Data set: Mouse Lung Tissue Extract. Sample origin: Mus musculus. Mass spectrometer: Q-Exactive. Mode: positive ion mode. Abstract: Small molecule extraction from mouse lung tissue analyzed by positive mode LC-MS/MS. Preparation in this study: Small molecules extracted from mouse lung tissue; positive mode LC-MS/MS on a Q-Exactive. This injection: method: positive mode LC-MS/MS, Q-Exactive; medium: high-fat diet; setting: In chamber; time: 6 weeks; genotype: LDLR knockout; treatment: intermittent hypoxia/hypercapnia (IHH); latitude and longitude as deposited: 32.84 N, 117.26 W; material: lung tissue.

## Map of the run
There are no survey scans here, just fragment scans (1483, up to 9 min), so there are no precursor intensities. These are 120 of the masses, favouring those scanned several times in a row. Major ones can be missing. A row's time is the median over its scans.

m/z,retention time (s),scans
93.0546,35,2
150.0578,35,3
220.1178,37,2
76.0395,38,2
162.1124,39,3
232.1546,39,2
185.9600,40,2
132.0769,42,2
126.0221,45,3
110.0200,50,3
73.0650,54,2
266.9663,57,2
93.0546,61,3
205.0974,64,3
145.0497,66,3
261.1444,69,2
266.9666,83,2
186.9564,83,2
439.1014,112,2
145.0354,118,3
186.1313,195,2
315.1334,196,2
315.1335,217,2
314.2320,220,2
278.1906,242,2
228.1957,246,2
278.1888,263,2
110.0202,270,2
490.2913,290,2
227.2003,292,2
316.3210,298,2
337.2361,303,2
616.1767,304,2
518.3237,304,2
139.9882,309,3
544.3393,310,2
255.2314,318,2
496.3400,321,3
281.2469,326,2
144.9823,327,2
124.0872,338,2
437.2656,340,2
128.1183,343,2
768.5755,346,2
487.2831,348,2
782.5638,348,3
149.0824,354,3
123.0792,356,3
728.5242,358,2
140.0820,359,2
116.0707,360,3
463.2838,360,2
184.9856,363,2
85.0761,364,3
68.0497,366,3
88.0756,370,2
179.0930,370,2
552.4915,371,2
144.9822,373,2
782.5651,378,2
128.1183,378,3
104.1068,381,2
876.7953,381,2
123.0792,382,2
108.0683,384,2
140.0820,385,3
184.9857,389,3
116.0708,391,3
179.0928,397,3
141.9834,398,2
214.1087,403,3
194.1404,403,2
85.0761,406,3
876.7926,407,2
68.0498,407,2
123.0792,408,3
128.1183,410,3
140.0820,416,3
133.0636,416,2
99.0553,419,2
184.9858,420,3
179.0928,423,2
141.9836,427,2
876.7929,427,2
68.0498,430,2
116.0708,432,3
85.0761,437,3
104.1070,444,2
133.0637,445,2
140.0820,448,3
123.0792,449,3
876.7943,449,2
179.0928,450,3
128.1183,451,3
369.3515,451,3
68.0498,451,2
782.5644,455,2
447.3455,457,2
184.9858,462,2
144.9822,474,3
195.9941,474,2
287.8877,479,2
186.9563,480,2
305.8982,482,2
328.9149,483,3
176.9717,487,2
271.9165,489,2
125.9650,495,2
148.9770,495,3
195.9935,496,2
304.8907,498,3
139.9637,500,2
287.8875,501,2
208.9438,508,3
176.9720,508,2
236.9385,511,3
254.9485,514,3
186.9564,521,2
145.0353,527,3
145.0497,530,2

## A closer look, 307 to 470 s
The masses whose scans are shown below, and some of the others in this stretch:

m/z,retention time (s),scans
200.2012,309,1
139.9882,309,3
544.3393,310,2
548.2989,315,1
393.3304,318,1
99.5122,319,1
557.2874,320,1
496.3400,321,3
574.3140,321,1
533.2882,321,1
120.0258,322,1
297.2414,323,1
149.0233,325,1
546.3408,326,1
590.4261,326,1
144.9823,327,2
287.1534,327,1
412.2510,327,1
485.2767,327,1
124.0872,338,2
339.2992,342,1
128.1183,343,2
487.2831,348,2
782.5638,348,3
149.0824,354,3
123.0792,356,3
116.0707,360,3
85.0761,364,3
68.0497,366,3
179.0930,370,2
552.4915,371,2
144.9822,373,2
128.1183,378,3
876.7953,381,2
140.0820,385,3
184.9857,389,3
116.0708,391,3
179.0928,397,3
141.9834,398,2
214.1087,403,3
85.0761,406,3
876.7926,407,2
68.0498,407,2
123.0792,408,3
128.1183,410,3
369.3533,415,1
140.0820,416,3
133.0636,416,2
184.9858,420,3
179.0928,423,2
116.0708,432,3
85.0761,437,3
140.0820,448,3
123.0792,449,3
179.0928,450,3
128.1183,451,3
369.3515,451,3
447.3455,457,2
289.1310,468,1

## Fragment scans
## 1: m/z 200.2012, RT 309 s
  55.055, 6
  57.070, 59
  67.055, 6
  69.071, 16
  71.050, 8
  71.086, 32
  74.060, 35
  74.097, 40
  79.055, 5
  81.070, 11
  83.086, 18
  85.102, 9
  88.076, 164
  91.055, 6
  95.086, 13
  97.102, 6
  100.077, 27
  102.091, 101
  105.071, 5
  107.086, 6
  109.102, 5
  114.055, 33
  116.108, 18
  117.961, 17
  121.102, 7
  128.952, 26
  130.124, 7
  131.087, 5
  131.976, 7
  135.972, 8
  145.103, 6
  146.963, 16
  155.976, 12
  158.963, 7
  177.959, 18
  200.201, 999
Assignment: [M+H]+ of C12H25NO; probably Dodecanamide, CCCCCCCCCCCC(N)=O or a near isomer. Estimated probability 0.74.
Fragment ions: 200.201 C12H26NO+ precursor; 130.124 C7H16NO+ loss of C5H10; 116.108 C6H14NO+ loss of C6H12; 102.091 C5H12NO+ loss of C7H14; 100.077 C5H10NO+; 95.086 C7H11+; 88.076 C4H10NO+; 85.102 C6H13+; 83.086 C6H11+; 81.070 C6H9+; 74.097 C4H12N+; 74.060 C3H8NO+; 71.086 C5H11+; 71.050 C4H7O+; 69.071 C5H9+; 57.070 C4H9+

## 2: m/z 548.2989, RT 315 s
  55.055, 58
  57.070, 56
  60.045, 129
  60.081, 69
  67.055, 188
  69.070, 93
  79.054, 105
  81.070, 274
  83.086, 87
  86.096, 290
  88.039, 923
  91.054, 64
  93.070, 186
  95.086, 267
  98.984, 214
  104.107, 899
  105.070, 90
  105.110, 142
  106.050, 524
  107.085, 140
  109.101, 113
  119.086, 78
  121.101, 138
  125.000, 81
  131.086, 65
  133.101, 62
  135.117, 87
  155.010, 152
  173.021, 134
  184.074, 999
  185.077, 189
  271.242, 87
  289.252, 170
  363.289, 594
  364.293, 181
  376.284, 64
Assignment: Tentatively the lipid LPS 20:3 (C26H46NO9P, [M+H]+). Estimated probability 0.53.
Fragment ions: 376.284 C23H38NO3+; 363.289 C23H39O3+; 289.252 C20H33O+; 271.242 C20H31+; 184.074 C5H15NO4P+; 173.021 C3H10O6P+; 155.010 C3H8O5P+; 135.117 C10H15+; 133.101 C10H13+; 131.086 C10H11+; 125.000 C2H6O4P+; 121.101 C9H13+; 119.086 C9H11+; 109.101 C8H13+; 107.085 C8H11+; 106.050 C3H8NO3+; 105.070 C8H9+; 104.107 C5H14NO+; 98.984 H4O4P+; 95.086 C7H11+; 93.070 C7H9+; 91.054 C7H7+; 88.039 C3H6NO2+; 86.096 C5H12N+; 83.086 C6H11+; 81.070 C6H9+; 79.054 C6H7+; 69.070 C5H9+; 67.055 C5H7+; 60.081 C3H10N+; 60.045 C2H6NO+; 57.070 C4H9+; 55.055 C4H7+

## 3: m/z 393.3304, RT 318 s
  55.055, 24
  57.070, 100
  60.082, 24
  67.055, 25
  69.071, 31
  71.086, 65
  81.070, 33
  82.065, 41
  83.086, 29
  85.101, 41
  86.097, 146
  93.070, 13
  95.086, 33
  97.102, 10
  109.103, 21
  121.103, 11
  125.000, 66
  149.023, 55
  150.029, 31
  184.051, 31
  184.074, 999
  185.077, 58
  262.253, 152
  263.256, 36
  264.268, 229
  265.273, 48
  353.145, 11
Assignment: Low-mass fragments fit 86.097 C5H12N+, 71.086 C5H11+, 57.070 C4H9+.

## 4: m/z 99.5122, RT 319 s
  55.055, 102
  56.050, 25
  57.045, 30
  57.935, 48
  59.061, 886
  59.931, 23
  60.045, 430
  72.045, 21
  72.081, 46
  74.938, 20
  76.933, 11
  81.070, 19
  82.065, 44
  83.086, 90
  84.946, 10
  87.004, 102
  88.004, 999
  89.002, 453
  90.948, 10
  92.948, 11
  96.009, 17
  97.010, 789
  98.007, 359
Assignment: No annotation.

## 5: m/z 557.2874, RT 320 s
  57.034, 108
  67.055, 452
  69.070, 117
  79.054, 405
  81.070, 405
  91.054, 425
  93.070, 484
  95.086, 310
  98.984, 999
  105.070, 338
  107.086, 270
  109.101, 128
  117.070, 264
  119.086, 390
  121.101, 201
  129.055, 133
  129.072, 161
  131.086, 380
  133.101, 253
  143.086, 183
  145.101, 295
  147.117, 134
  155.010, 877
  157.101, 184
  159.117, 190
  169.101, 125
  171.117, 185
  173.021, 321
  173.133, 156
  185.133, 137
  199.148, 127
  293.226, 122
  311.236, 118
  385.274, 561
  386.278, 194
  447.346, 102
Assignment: Tentatively the lipid LPG 22:6 (C28H45O9P, [M+H]+). Estimated probability 0.63.
Fragment ions: 199.148 C15H19+; 185.133 C14H17+; 173.133 C13H17+; 173.021 C3H10O6P+; 171.117 C13H15+; 169.101 C13H13+; 159.117 C12H15+; 157.101 C12H13+; 155.010 C3H8O5P+; 147.117 C11H15+; 145.101 C11H13+; 143.086 C11H11+; 133.101 C10H13+; 131.086 C10H11+; 129.055 C6H9O3+; 121.101 C9H13+; 119.086 C9H11+; 117.070 C9H9+; 109.101 C8H13+; 107.086 C8H11+; 105.070 C8H9+; 98.984 H4O4P+; 95.086 C7H11+; 93.070 C7H9+; 91.054 C7H7+; 81.070 C6H9+; 79.054 C6H7+; 69.070 C5H9+; 67.055 C5H7+; 57.034 C3H5O+

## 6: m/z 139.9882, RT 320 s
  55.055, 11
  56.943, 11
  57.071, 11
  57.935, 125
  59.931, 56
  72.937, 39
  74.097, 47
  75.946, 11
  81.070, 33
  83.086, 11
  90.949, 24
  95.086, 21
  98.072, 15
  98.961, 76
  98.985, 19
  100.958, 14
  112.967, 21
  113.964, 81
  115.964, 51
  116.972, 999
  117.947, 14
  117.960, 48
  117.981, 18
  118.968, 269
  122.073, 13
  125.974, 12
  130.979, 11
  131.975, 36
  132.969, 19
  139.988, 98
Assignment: Likely inorganic or metal-containing ion. Estimated probability 0.80.

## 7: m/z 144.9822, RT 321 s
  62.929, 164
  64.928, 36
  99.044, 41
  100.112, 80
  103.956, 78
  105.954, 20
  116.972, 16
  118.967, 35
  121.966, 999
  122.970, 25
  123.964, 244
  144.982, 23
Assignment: Likely inorganic or metal-containing ion. Estimated probability 0.80.

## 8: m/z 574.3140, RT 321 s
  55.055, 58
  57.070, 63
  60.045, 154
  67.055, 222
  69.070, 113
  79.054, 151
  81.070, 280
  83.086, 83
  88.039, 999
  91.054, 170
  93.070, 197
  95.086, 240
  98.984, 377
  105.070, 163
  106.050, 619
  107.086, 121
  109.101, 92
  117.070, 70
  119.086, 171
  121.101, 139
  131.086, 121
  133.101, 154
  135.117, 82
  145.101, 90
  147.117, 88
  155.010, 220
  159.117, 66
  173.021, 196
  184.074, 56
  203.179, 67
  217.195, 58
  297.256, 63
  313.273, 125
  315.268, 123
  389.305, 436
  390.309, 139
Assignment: Tentatively the lipid LPS 22:4 (C28H48NO9P, [M+H]+). Estimated probability 0.67.
Fragment ions: 389.305 C25H41O3+; 315.268 C22H35O+; 313.273 C19H37O3+; 297.256 C22H33+; 217.195 C16H25+; 203.179 C15H23+; 184.074 C5H15NO4P+; 173.021 C3H10O6P+; 159.117 C12H15+; 155.010 C3H8O5P+; 147.117 C11H15+; 145.101 C11H13+; 135.117 C10H15+; 133.101 C10H13+; 131.086 C10H11+; 121.101 C9H13+; 119.086 C9H11+; 117.070 C9H9+; 109.101 C8H13+; 107.086 C8H11+; 106.050 C3H8NO3+; 105.070 C8H9+; 98.984 H4O4P+; 95.086 C7H11+; 93.070 C7H9+; 91.054 C7H7+; 88.039 C3H6NO2+; 83.086 C6H11+; 81.070 C6H9+; 79.054 C6H7+; 69.070 C5H9+; 67.055 C5H7+; 60.045 C2H6NO+; 57.070 C4H9+; 55.055 C4H7+

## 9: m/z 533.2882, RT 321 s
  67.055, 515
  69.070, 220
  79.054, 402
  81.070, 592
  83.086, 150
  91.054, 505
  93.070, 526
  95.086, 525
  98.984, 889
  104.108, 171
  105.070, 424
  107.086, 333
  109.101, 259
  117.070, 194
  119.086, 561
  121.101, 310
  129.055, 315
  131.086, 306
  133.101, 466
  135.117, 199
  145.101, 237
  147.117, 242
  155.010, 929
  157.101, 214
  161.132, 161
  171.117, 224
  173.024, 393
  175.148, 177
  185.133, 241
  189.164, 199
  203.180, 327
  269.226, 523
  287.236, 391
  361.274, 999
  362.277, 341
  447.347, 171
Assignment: Tentatively the lipid LPG 20:4 (C26H45O9P, [M+H]+). Estimated probability 0.62.
Fragment ions: 361.274 C23H37O3+; 287.236 C20H31O+; 269.226 C20H29+; 203.180 C15H23+; 189.164 C14H21+; 185.133 C14H17+; 175.148 C13H19+; 171.117 C13H15+; 161.132 C12H17+; 157.101 C12H13+; 155.010 C3H8O5P+; 147.117 C11H15+; 145.101 C11H13+; 135.117 C10H15+; 133.101 C10H13+; 131.086 C10H11+; 129.055 C6H9O3+; 121.101 C9H13+; 119.086 C9H11+; 117.070 C9H9+; 109.101 C8H13+; 107.086 C8H11+; 105.070 C8H9+; 98.984 H4O4P+; 95.086 C7H11+; 93.070 C7H9+; 91.054 C7H7+; 83.086 C6H11+; 81.070 C6H9+; 79.054 C6H7+; 69.070 C5H9+; 67.055 C5H7+

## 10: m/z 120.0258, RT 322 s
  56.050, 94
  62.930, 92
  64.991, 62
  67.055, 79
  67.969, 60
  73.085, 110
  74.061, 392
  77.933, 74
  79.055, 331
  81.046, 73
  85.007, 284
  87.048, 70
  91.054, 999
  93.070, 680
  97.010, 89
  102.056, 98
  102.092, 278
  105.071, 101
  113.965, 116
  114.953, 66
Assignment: No annotation.

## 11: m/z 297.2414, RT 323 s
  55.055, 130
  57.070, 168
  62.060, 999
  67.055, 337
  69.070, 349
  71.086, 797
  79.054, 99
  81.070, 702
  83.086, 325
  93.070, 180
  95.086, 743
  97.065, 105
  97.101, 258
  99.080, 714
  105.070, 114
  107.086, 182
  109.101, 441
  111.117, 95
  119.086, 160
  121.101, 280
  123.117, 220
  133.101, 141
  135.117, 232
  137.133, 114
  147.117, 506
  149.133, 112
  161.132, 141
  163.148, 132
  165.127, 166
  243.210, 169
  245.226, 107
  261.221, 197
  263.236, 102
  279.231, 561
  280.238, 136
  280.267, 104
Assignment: The ion is C18H33O3+. Estimated probability 1.00.
Fragment ions: 279.231 C18H31O2+ loss of H2O; 261.221 C18H29O+ loss of 2 H2O; 243.210 C18H27+ loss of 3 H2O; 165.127 C11H17O+; 163.148 C12H19+; 161.132 C12H17+; 149.133 C11H17+; 147.117 C11H15+; 137.133 C10H17+; 135.117 C10H15+; 133.101 C10H13+; 123.117 C9H15+; 121.101 C9H13+; 119.086 C9H11+; 111.117 C8H15+; 109.101 C8H13+; 107.086 C8H11+; 105.070 C8H9+; 99.080 C6H11O+; 97.101 C7H13+; 97.065 C6H9O+; 95.086 C7H11+; 93.070 C7H9+; 83.086 C6H11+; 81.070 C6H9+; 79.054 C6H7+; 71.086 C5H11+; 69.070 C5H9+; 67.055 C5H7+; 57.070 C4H9+; 55.055 C4H7+

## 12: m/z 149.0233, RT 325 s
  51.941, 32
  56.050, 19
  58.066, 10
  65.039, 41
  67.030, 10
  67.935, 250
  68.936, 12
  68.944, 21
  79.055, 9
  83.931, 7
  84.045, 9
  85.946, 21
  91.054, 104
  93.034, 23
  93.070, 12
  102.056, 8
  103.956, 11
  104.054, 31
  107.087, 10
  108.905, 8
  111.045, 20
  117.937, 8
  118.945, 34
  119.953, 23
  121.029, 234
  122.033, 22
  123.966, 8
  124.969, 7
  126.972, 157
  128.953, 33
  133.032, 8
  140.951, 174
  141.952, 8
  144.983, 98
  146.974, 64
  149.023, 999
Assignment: The ion is C8H5O3+.

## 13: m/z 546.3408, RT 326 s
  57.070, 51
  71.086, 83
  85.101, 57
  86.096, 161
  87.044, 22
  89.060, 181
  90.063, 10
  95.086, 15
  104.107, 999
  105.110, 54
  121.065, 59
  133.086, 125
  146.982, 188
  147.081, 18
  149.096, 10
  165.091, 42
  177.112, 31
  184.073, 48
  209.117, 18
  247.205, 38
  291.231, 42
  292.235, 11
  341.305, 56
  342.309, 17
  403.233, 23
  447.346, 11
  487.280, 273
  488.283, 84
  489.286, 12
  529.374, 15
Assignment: Low-mass fragments fit 104.107 C5H14NO+, 89.060 C4H9O2+, 86.096 C5H12N+, 85.101 C6H13+, 71.086 C5H11+, 57.070 C4H9+. Possible markers: 104.107 (choline), 89.060 (polyethylene glycol unit).

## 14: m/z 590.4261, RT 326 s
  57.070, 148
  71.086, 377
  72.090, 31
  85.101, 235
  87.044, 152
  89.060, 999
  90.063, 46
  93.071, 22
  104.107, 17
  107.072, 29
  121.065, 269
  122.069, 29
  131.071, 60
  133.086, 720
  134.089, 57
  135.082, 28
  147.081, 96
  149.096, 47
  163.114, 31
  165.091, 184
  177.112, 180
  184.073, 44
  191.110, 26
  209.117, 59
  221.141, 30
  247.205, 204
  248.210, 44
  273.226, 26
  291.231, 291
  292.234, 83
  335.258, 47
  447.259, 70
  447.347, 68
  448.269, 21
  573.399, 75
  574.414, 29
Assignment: Tentatively CCCCCCCCCc1ccc(OCCOCCOCCOCCOCCOCCOCCOCCO)cc1 or a related isomer (C31H56O9, [M+NH4]+). Estimated probability 0.53. Class: Phenol ethers.
Possible structures for C31H56O9 [M+NH4]+ (probability): CCCCCCCCCc1ccc(OCCOCCOCCOCCOCCOCCOCCOCCO)cc1 0.42; CCCCCCC(C)(C)c1ccc(OCCOCCOCCOCCOCCOCCOCCOCCO)cc1 0.07; CCC(C)CCC(CC)c1ccc(OCCOCCOCCOCCOCCOCCOCCOCCO)cc1 0.03; not listed 0.48
Fragment ions: 573.399 C31H57O9+ loss of NH3; 447.347 C28H47O4+; 447.259 C22H39O9+; 291.231 C19H31O2+; 247.205 C17H27O+; 209.117 C12H17O3+; 165.091 C10H13O2+; 149.096 C10H13O+; 147.081 C10H11O+; 131.071 C6H11O3+; 121.065 C8H9O+; 87.044 C4H7O2+; 85.101 C6H13+; 71.086 C5H11+; 57.070 C4H9+

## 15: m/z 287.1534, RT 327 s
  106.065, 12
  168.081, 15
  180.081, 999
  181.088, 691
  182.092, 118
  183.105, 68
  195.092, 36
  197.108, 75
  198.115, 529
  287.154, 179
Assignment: Ion formula probably C20H19N2+. A better scan would help confirm this. Estimated probability 0.71.
Fragment ions: 287.154 C20H19N2+ precursor; 198.115 C13H14N2+•; 197.108 C13H13N2+ loss of C7H6; 181.088 C13H11N+•; 180.081 C13H10N+

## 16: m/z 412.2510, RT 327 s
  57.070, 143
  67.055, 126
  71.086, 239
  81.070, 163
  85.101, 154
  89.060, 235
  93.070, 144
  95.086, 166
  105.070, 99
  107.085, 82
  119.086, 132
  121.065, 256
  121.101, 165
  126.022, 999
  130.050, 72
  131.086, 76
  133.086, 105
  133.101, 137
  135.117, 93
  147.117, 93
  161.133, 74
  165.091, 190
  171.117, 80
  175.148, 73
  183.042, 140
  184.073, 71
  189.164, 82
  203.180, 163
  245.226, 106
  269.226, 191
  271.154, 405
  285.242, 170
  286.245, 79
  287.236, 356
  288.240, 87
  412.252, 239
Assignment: Tentatively the lipid FA 20:4 amide of taurine (C22H37NO4S, [M+H]+). Estimated probability 0.58.
Fragment ions: 412.252 C22H38NO4S+ precursor; 287.236 C20H31O+; 285.242 C17H33O3+; 269.226 C20H29+; 245.226 C18H29+; 203.180 C15H23+; 189.164 C14H21+; 175.148 C13H19+; 171.117 C13H15+; 165.091 C10H13O2+; 161.133 C12H17+; 147.117 C11H15+; 135.117 C10H15+; 133.101 C10H13+; 131.086 C10H11+; 130.050 C5H8NO3+; 126.022 C2H8NO3S+; 121.101 C9H13+; 121.065 C8H9O+; 119.086 C9H11+; 107.085 C8H11+; 105.070 C8H9+; 95.086 C7H11+; 93.070 C7H9+; 85.101 C6H13+; 81.070 C6H9+; 71.086 C5H11+; 67.055 C5H7+; 57.070 C4H9+

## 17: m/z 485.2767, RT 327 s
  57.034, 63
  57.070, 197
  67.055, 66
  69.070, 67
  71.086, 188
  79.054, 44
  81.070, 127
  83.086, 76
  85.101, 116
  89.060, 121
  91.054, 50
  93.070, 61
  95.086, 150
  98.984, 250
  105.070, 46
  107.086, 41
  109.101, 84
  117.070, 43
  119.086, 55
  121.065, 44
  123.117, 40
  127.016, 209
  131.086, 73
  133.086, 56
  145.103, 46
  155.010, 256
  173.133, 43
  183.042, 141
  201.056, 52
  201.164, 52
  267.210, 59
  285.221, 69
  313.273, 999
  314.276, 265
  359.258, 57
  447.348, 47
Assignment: Low-mass fragments fit 131.086 C10H11+, 119.086 C9H11+, 109.101 C8H13+, 95.086 C7H11+, 93.070 C7H9+, 89.060 C4H9O2+, 85.101 C6H13+, 83.086 C6H11+, 81.070 C6H9+, 71.086 C5H11+, 69.070 C5H9+, 67.055 C5H7+, 57.070 C4H9+, 57.034 C3H5O+.

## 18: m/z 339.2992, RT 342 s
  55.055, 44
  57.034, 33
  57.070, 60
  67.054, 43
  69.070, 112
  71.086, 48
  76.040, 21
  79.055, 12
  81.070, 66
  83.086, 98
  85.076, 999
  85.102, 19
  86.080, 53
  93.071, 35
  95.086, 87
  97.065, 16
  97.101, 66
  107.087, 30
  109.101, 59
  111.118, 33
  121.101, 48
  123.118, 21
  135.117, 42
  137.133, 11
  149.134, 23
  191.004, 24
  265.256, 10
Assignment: Low-mass fragments fit 109.101 C8H13+, 97.101 C7H13+, 95.086 C7H11+, 85.076 C4H9N2+, 83.086 C6H11+, 81.070 C6H9+, 69.070 C5H9+, 57.070 C4H9+. Candidate ion formulas, none certain: C20H39N2O2+, score 0.29.

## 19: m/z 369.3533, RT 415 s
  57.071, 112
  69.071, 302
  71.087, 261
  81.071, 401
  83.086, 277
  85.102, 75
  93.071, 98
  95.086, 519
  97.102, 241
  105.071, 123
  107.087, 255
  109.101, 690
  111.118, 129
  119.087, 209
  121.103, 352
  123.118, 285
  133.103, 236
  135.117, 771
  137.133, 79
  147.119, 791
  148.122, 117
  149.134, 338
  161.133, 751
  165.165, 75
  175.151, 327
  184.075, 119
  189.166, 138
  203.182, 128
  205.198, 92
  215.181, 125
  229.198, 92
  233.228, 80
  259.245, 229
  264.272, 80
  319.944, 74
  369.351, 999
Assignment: The ion is C27H45+. Estimated probability 1.00.
Fragment ions: 369.351 C27H45+ precursor; 233.228 C17H29+; 215.181 C16H23+; 161.133 C12H17+; 137.133 C10H17+; 135.117 C10H15+; 119.087 C9H11+; 111.118 C8H15+; 109.101 C8H13+; 107.087 C8H11+; 105.071 C8H9+; 97.102 C7H13+; 95.086 C7H11+; 93.071 C7H9+; 85.102 C6H13+; 83.086 C6H11+; 81.071 C6H9+; 71.087 C5H11+; 69.071 C5H9+; 57.071 C4H9+

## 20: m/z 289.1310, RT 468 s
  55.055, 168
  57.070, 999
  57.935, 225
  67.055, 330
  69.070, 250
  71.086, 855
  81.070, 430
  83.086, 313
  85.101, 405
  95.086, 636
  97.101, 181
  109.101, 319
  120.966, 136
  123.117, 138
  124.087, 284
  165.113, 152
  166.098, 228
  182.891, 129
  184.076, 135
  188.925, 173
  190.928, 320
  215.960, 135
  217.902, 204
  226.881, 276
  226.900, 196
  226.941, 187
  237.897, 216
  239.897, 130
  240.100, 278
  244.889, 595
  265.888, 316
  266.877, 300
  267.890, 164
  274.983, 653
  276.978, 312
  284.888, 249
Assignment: Low-mass fragments fit 123.117 C9H15+, 109.101 C8H13+, 97.101 C7H13+, 95.086 C7H11+, 85.101 C6H13+, 83.086 C6H11+, 81.070 C6H9+, 71.086 C5H11+, 69.070 C5H9+, 67.055 C5H7+, 57.070 C4H9+, 55.055 C4H7+.

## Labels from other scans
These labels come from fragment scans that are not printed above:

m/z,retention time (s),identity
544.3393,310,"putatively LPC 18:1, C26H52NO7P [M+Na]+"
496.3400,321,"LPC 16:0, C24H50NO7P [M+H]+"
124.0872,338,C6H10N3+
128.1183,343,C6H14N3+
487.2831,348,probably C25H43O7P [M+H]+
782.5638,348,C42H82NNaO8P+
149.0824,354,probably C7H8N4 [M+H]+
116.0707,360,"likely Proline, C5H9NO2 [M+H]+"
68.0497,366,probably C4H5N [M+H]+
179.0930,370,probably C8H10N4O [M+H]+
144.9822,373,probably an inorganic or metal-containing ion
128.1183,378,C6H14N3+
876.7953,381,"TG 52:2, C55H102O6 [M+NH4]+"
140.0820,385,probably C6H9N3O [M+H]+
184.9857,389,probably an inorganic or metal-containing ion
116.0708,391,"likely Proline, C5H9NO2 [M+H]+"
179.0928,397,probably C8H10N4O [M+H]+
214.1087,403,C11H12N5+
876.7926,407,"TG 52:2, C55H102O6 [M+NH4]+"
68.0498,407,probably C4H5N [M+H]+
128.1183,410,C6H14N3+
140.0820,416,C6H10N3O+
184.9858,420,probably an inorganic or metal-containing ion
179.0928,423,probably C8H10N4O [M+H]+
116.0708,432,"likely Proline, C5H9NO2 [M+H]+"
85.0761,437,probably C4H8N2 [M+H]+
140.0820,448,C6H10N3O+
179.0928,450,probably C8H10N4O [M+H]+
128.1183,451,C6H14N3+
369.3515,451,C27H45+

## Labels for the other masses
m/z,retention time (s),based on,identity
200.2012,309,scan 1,"likely Dodecanamide or an isomer, C12H25NO [M+H]+, usually a lab contaminant"
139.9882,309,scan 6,probably an inorganic or metal-containing ion
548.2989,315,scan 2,"tentatively LPS 20:3, C26H46NO9P [M+H]+"
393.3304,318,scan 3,unassigned
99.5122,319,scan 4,unassigned
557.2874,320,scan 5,"tentatively LPG 22:6, C28H45O9P [M+H]+"
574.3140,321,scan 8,"tentatively LPS 22:4, C28H48NO9P [M+H]+"
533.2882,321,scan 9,"tentatively LPG 20:4, C26H45O9P [M+H]+"
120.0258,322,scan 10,unassigned
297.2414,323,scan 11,C18H33O3+
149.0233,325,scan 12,probably C8H5O3+
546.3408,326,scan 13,unassigned
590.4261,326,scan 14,"tentatively CCCCCCCCCc1ccc(OCCOCCOCCOCCOCCOCCOCCOCCO)cc1 or an isomer, C31H56O9 [M+NH4]+, usually a lab contaminant"
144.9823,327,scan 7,probably an inorganic or metal-containing ion
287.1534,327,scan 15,tentatively C20H19N2+
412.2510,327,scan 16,"tentatively FA 20:4 amide of taurine, C22H37NO4S [M+H]+"
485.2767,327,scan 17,unassigned
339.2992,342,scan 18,unassigned
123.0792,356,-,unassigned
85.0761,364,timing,probably [M+NH4]+ of the molecule that gives 68.0497 (C4H5N)
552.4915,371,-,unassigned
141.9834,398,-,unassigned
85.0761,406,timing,probably [M+NH4]+ of the molecule that gives 68.0498 (C4H5N)
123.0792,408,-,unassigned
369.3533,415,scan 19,C27H45+
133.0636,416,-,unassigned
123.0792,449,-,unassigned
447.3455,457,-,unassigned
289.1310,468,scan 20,unassigned

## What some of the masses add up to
- At 366 s, 2 masses probably come from one molecule, C4H5N: 68.0497 [M+H]+ and 85.0761 [M+NH4]+.
- At 407 s, 2 masses probably come from one molecule, C4H5N: 68.0498 [M+H]+ and 85.0761 [M+NH4]+.